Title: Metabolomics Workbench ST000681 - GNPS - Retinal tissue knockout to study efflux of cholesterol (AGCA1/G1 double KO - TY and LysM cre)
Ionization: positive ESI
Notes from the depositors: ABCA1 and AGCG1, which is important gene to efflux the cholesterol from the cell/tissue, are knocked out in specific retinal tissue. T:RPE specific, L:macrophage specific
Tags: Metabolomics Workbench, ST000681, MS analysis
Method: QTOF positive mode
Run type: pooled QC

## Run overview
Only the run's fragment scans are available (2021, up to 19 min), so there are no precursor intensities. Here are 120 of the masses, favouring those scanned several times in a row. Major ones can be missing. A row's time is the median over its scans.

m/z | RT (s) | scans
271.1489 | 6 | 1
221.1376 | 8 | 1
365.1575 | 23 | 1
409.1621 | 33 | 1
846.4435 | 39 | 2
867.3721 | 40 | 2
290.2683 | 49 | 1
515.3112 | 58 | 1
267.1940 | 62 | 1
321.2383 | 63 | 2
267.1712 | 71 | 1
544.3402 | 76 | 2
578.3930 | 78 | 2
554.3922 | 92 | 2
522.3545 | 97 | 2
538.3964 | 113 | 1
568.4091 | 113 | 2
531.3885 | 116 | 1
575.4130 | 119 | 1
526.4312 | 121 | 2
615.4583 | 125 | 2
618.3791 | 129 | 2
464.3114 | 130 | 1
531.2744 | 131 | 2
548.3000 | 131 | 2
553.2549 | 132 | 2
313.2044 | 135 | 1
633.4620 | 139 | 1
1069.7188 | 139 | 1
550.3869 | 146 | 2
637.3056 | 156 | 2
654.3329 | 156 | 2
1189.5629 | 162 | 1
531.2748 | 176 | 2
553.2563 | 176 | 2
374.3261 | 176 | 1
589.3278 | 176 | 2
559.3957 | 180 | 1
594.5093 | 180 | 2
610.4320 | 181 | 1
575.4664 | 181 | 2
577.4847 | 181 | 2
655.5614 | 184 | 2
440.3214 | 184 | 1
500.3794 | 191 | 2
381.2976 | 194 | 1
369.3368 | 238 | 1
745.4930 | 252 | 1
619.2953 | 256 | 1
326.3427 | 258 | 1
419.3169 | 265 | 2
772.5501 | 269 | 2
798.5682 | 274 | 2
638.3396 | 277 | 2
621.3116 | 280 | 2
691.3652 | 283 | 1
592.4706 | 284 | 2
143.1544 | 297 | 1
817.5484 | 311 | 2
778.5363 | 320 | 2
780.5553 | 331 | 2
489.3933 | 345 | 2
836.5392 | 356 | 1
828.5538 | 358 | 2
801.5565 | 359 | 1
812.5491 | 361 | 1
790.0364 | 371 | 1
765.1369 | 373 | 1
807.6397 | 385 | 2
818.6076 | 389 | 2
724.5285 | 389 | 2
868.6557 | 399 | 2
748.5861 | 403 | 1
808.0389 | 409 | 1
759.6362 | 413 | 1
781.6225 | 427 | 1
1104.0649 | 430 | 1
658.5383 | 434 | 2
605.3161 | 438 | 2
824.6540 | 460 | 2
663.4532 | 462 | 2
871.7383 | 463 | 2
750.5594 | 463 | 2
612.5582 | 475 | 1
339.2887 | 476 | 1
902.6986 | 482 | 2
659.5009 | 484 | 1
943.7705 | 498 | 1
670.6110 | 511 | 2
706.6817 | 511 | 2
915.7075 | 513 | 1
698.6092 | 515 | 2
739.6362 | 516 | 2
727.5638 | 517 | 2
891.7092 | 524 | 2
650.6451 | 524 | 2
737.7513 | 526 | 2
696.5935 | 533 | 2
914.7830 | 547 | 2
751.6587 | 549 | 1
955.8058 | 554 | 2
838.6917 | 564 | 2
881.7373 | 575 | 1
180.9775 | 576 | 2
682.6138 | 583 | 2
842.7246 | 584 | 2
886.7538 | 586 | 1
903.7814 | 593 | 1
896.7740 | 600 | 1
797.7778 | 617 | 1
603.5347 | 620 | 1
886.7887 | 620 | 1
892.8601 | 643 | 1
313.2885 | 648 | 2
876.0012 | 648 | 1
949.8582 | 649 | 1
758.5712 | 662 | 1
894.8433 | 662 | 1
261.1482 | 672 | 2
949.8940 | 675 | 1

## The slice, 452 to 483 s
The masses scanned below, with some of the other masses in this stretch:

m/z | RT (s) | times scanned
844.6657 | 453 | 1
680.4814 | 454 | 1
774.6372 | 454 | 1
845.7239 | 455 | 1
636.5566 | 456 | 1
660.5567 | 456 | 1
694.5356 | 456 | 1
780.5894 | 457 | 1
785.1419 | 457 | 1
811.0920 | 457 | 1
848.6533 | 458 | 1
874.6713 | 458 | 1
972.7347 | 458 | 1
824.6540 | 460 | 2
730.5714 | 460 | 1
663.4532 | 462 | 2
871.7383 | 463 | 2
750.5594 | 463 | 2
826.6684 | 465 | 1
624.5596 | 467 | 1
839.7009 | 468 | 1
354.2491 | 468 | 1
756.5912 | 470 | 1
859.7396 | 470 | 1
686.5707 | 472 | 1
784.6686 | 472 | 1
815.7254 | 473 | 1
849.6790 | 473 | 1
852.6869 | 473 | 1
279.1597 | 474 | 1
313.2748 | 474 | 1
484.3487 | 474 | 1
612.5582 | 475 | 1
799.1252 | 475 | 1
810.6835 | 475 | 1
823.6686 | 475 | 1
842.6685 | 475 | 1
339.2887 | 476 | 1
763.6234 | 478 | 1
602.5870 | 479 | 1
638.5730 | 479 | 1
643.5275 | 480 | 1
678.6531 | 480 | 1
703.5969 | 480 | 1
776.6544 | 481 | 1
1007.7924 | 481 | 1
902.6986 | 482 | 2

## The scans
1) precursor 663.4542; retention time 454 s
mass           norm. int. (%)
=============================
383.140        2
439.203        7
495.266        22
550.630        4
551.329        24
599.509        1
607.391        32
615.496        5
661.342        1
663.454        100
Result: [M+H]+, C42H63O4P, CC(C)(C)c1ccc(OP(=O)(Oc2ccc(C(C)(C)C)cc2C(C)(C)C)Oc2ccc(C(C)(C)C)cc2C(C)(C)C)c(C(C)(C)C)c1, Tris(2,4-di-tert-butylphenyl)phosphate [level 2]. (Organic acids and derivatives / Organic phosphoric acids and derivatives).
Assigned peaks:
663.454 = C42H64O4P+ (precursor)
607.391 = C38H56O4P+
551.329 = C34H48O4P+
495.266 = C30H40O4P+
439.203 = C26H32O4P+
383.140 = C22H24O4P+

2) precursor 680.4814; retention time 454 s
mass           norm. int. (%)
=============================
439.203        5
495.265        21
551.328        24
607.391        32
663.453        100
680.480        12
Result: [M+NH4]+ of C42H63O4P, probably Tris(2,4-di-tert-butylphenyl)phosphate, CC(C)(C)c1ccc(OP(=O)(Oc2ccc(C(C)(C)C)cc2C(C)(C)C)Oc2ccc(C(C)(C)C)cc2C(C)(C)C)c(C(C)(C)C)c1. Likely class: Organic phosphoric acids and derivatives.
Assigned peaks:
680.480 = C42H67NO4P+ (precursor)
663.453 = C42H64O4P+
607.391 = C38H56O4P+
551.328 = C34H48O4P+
495.265 = C30H40O4P+
439.203 = C26H32O4P+
Candidates for C42H63O4P [M+NH4]+, with the chance of each:
Tris(2,4-di-tert-butylphenyl)phosphate, CC(C)(C)c1ccc(OP(=O)(Oc2ccc(C(C)(C)C)cc2C(C)(C)C)Oc2ccc(C(C)(C)C)cc2C(C)(C)C)c(C(C)(C)C)c1 (73%)
tris(3,5-ditert-butylphenyl) phosphate, CC(C)(C)c1cc(OP(=O)(Oc2cc(C(C)(C)C)cc(C(C)(C)C)c2)Oc2cc(C(C)(C)C)cc(C(C)(C)C)c2)cc(C(C)(C)C)c1 (4%)
other (23%)

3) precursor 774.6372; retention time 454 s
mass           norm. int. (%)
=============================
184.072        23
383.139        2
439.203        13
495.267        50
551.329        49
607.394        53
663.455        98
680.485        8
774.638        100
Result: Tentative composition C44H89NO7P+. A better scan would help confirm this. Some main peaks are unassigned, so the spectrum may be mixed.

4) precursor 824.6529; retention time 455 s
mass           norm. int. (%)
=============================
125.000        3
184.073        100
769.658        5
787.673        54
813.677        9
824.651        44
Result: ether phosphatidylcholine; PC O-40:4; C48H90NO7P; [M+H]+. Sum composition; the individual chains are not resolved.
Assigned peaks:
824.651 = C48H91NO7P+ (precursor)
184.073 = C5H15NO4P+

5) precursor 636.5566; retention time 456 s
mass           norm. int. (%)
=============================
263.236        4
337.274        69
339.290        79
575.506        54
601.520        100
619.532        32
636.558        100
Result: Fragments are those of a diacylglycerol. Mass fits DG 18:1_18:2, C39H70O5, as [M+NH4]+. Chain lengths come from the fragments; sn-positions and double-bond positions are open.
Assigned peaks:
636.558 = C39H74NO5+ (precursor)
619.532 = C39H71O5+
601.520 = C39H69O4+
575.506 = C37H67O4+
339.290 = C21H39O3+
337.274 = C21H37O3+
263.236 = C18H31O+

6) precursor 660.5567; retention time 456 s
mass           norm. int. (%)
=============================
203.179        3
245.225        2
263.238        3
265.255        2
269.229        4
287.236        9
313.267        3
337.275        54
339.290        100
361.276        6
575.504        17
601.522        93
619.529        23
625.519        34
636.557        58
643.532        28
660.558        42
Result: Ion formula C41H74NO5+; adduct and structure open. Likely class: Glycerolipids.
Assigned peaks:
660.558 = C41H74NO5+ (precursor)
643.532 = C41H71O5+
625.519 = C41H69O4+
619.529 = C39H71O5+
601.522 = C39H69O4+
575.504 = C37H67O4+
339.290 = C21H39O3+
287.236 = C20H31O+

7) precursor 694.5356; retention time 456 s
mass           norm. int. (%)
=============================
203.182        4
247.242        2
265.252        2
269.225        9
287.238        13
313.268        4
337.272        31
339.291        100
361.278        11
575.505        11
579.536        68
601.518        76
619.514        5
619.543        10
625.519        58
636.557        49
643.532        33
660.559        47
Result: Tentative composition C37H77NO8P+. A better scan would help confirm this.

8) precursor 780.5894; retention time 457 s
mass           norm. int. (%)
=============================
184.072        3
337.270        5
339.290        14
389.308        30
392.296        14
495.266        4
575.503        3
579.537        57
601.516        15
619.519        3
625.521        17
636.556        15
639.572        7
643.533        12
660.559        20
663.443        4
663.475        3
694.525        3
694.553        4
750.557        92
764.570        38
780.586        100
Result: Likely formula C45H82NO7P ([M+H]+, ion C45H83NO7P+). Likely class: Glycerophospholipids. A better scan would help confirm this.
Assigned peaks:
780.586 = C45H83NO7P+ (precursor)
639.572 = C43H75O3+
601.516 = C39H69O4+
392.296 = C27H38NO+
339.290 = C21H39O3+

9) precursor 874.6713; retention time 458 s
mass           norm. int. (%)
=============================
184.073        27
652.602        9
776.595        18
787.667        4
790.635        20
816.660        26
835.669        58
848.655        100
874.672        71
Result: Likely formula C52H92NO7P ([M+H]+, ion C52H93NO7P+). A better scan would help confirm this.
Assigned peaks:
874.672 = C52H93NO7P+ (precursor)
848.655 = C50H91NO7P+
816.660 = C50H91NO5P+
776.595 = C46H83NO6P+
652.602 = C44H78NO2+
184.073 = C5H15NO4P+

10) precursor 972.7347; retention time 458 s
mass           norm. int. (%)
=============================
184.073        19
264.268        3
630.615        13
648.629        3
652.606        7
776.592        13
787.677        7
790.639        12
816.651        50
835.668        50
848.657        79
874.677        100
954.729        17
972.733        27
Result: Likely the lipid Hex2Cer 42:2;O2 (C54H101NO13, [M+H]+).
Assigned peaks:
972.733 = C54H102NO13+ (precursor)
954.729 = C54H100NO12+
874.677 = C52H92NO9+
835.668 = C50H91O9+
816.651 = C46H90NO10+
790.639 = C44H88NO10+
787.677 = C50H91O6+
776.592 = C42H82NO11+
630.615 = C42H80NO2+

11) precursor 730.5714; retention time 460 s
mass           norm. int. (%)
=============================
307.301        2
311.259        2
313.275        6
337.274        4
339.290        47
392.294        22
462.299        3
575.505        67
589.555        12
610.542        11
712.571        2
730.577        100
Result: Likely formula C41H80NO7P ([M+H]+, ion C41H81NO7P+).
Assigned peaks:
730.577 = C41H81NO7P+ (precursor)
589.555 = C39H73O3+
462.299 = C23H45NO6P+
339.290 = C21H39O3+
337.274 = C21H37O3+
313.275 = C19H37O3+

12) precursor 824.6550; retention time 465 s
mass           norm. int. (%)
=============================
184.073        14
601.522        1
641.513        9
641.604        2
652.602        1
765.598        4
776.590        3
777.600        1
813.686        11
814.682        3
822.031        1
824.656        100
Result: [M+H]+ of PC O-40:4, C48H90NO7P (rule-based lipid annotation).
Assigned peaks:
824.656 = C48H91NO7P+ (precursor)
776.590 = C46H83NO6P+
652.602 = C44H78NO2+
601.522 = C39H69O4+
184.073 = C5H15NO4P+

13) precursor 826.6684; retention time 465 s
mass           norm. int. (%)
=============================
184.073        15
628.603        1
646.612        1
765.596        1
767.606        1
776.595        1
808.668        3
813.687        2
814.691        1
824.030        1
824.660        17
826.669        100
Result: [M+H]+ of PC O-40:3, C48H92NO7P (rule-based lipid annotation).
Assigned peaks:
826.669 = C48H93NO7P+ (precursor)
646.612 = C42H80NO3+
628.603 = C42H78NO2+
184.073 = C5H15NO4P+

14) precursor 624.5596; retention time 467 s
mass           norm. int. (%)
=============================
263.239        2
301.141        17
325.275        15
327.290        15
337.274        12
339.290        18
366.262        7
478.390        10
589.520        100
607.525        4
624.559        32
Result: Tentative composition C38H74NO5+.
Assigned peaks:
624.559 = C38H74NO5+ (precursor)
607.525 = C38H71O5+
589.520 = C38H69O4+
339.290 = C21H39O3+
337.274 = C21H37O3+
327.290 = C20H39O3+
325.275 = C20H37O3+

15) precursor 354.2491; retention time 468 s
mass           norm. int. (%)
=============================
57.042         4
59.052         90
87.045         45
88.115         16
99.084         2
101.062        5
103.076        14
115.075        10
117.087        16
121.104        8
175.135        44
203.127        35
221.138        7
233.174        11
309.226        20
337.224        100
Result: Ion formula C16H36NO7+; adduct and structure open.
Assigned peaks:
337.224 = C16H33O7+
309.226 = C15H33O6+
233.174 = C12H25O4+
221.138 = C10H21O5+
115.075 = C6H11O2+
103.076 = C5H11O2+
87.045 = C4H7O2+

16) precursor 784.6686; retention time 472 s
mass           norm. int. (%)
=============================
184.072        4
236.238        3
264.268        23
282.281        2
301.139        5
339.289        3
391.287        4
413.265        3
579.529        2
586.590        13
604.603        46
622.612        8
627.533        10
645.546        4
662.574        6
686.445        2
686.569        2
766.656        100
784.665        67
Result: Ion formula C46H90NO8+; adduct and structure open. Likely class: Sphingolipids.
Assigned peaks:
784.665 = C46H90NO8+ (precursor)
766.656 = C46H88NO7+
622.612 = C40H80NO3+
604.603 = C40H78NO2+
586.590 = C40H76NO+
264.268 = C18H34N+

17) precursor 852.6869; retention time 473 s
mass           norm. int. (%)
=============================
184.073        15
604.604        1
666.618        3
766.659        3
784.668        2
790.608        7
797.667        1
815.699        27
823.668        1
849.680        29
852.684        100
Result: ether phosphatidylcholine; PC O-42:4; C50H94NO7P; [M+H]+.
Assigned peaks:
852.684 = C50H95NO7P+ (precursor)
790.608 = C47H85NO6P+
666.618 = C45H80NO2+
184.073 = C5H15NO4P+

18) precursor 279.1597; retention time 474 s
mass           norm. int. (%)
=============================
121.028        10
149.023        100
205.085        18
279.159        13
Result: Likely formula C16H22O4 ([M+H]+, ion C16H23O4+). Likely class: Benzene and substituted derivatives.
Assigned peaks:
279.159 = C16H23O4+ (precursor)
205.085 = C12H13O3+
149.023 = C8H5O3+
121.028 = C7H5O2+

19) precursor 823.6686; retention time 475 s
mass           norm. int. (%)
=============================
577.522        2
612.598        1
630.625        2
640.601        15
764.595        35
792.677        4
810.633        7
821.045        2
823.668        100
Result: [M+Na]+ of SM 41:1;O2, C46H93N2O6P.
Assigned peaks:
823.668 = C46H93N2NaO6P+ (precursor)
764.595 = C43H84NNaO6P+

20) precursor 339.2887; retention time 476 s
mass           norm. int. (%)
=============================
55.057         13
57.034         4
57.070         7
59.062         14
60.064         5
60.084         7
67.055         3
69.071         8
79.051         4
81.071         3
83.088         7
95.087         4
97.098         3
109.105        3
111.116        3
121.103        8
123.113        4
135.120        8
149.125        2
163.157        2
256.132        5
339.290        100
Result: Ion formula C21H39O3+; adduct and structure open. May be an in-source fragment.

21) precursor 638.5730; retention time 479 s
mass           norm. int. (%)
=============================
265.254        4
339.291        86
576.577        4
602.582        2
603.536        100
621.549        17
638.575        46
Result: DG 18:1_18:1, C39H72O5, [M+NH4]+; diacylglycerol by its class-specific fragments.
Assigned peaks:
638.575 = C39H76NO5+ (precursor)
621.549 = C39H73O5+
603.536 = C39H71O4+
339.291 = C21H39O3+

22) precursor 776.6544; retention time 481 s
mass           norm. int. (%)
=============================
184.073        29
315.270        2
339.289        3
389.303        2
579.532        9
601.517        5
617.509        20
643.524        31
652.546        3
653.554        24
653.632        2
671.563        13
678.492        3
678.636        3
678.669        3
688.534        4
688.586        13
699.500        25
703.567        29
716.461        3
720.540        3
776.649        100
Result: [M+H]+ of PC O-36:0, C44H90NO7P (rule-based lipid annotation).
Assigned peaks:
776.649 = C44H91NO7P+ (precursor)
703.567 = C40H80O7P+
678.669 = C44H88NO3+
678.636 = C43H84NO4+
579.532 = C37H71O4+
389.303 = C25H41O3+
339.289 = C21H39O3+
315.270 = C22H35O+
184.073 = C5H15NO4P+

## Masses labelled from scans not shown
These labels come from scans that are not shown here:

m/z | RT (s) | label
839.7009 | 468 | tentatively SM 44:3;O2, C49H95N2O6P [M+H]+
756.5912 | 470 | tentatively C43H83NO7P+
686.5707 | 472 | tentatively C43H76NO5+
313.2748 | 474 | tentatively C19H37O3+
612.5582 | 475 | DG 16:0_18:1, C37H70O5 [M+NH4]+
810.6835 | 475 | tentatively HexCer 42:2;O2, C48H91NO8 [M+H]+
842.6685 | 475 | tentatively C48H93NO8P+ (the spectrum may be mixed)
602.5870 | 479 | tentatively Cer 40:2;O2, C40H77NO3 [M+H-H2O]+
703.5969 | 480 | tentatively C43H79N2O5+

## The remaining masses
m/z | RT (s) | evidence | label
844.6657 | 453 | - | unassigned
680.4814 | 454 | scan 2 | likely Tris(2,4-di-tert-butylphenyl)phosphate, C42H63O4P [M+NH4]+, usually a lab contaminant
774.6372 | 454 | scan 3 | tentatively C44H89NO7P+ (the spectrum may be mixed)
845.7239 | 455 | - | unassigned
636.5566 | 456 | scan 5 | DG 18:1_18:2, C39H70O5 [M+NH4]+
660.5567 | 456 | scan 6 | C41H74NO5+
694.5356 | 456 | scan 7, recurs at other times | tentatively C37H77NO8P+ (perhaps background, or a peak's tail)
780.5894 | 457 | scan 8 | probably C45H82NO7P [M+H]+
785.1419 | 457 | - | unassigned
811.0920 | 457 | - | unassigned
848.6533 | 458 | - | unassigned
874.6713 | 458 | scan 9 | probably C52H92NO7P [M+H]+
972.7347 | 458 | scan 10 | likely Hex2Cer 42:2;O2, C54H101NO13 [M+H]+
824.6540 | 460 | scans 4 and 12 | PC O-40:4, C48H90NO7P [M+H]+
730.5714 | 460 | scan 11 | probably C41H80NO7P [M+H]+
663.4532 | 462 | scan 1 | putatively Tris(2,4-di-tert-butylphenyl)phosphate, C42H63O4P [M+H]+, usually a lab contaminant
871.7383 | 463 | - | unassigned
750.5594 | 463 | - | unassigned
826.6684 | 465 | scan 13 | PC O-40:3, C48H92NO7P [M+H]+
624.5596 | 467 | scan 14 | tentatively C38H74NO5+
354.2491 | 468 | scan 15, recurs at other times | C16H36NO7+ (perhaps background, or a peak's tail)
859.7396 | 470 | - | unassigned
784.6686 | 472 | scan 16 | C46H90NO8+
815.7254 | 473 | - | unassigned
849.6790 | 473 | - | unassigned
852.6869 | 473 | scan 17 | PC O-42:4, C50H94NO7P [M+H]+
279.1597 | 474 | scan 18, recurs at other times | probably C16H22O4 [M+H]+ (perhaps background, or a peak's tail)
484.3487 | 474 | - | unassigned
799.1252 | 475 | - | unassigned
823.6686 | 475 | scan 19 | SM 41:1;O2, C46H93N2O6P [M+Na]+
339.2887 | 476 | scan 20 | probably C21H39O3+
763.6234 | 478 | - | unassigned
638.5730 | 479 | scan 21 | DG 18:1_18:1, C39H72O5 [M+NH4]+
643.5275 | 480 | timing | probably [M+Na]+ of the molecule that gives 638.5730 (DG 18:1_18:1)
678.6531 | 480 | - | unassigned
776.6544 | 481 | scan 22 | PC O-36:0, C44H90NO7P [M+H]+
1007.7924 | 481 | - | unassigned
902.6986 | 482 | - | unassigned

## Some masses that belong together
- At 479 s, 2 masses probably come from one molecule, DG 18:1_18:1 (C39H72O5): 638.5730 [M+NH4]+ and 643.5275 [M+Na]+.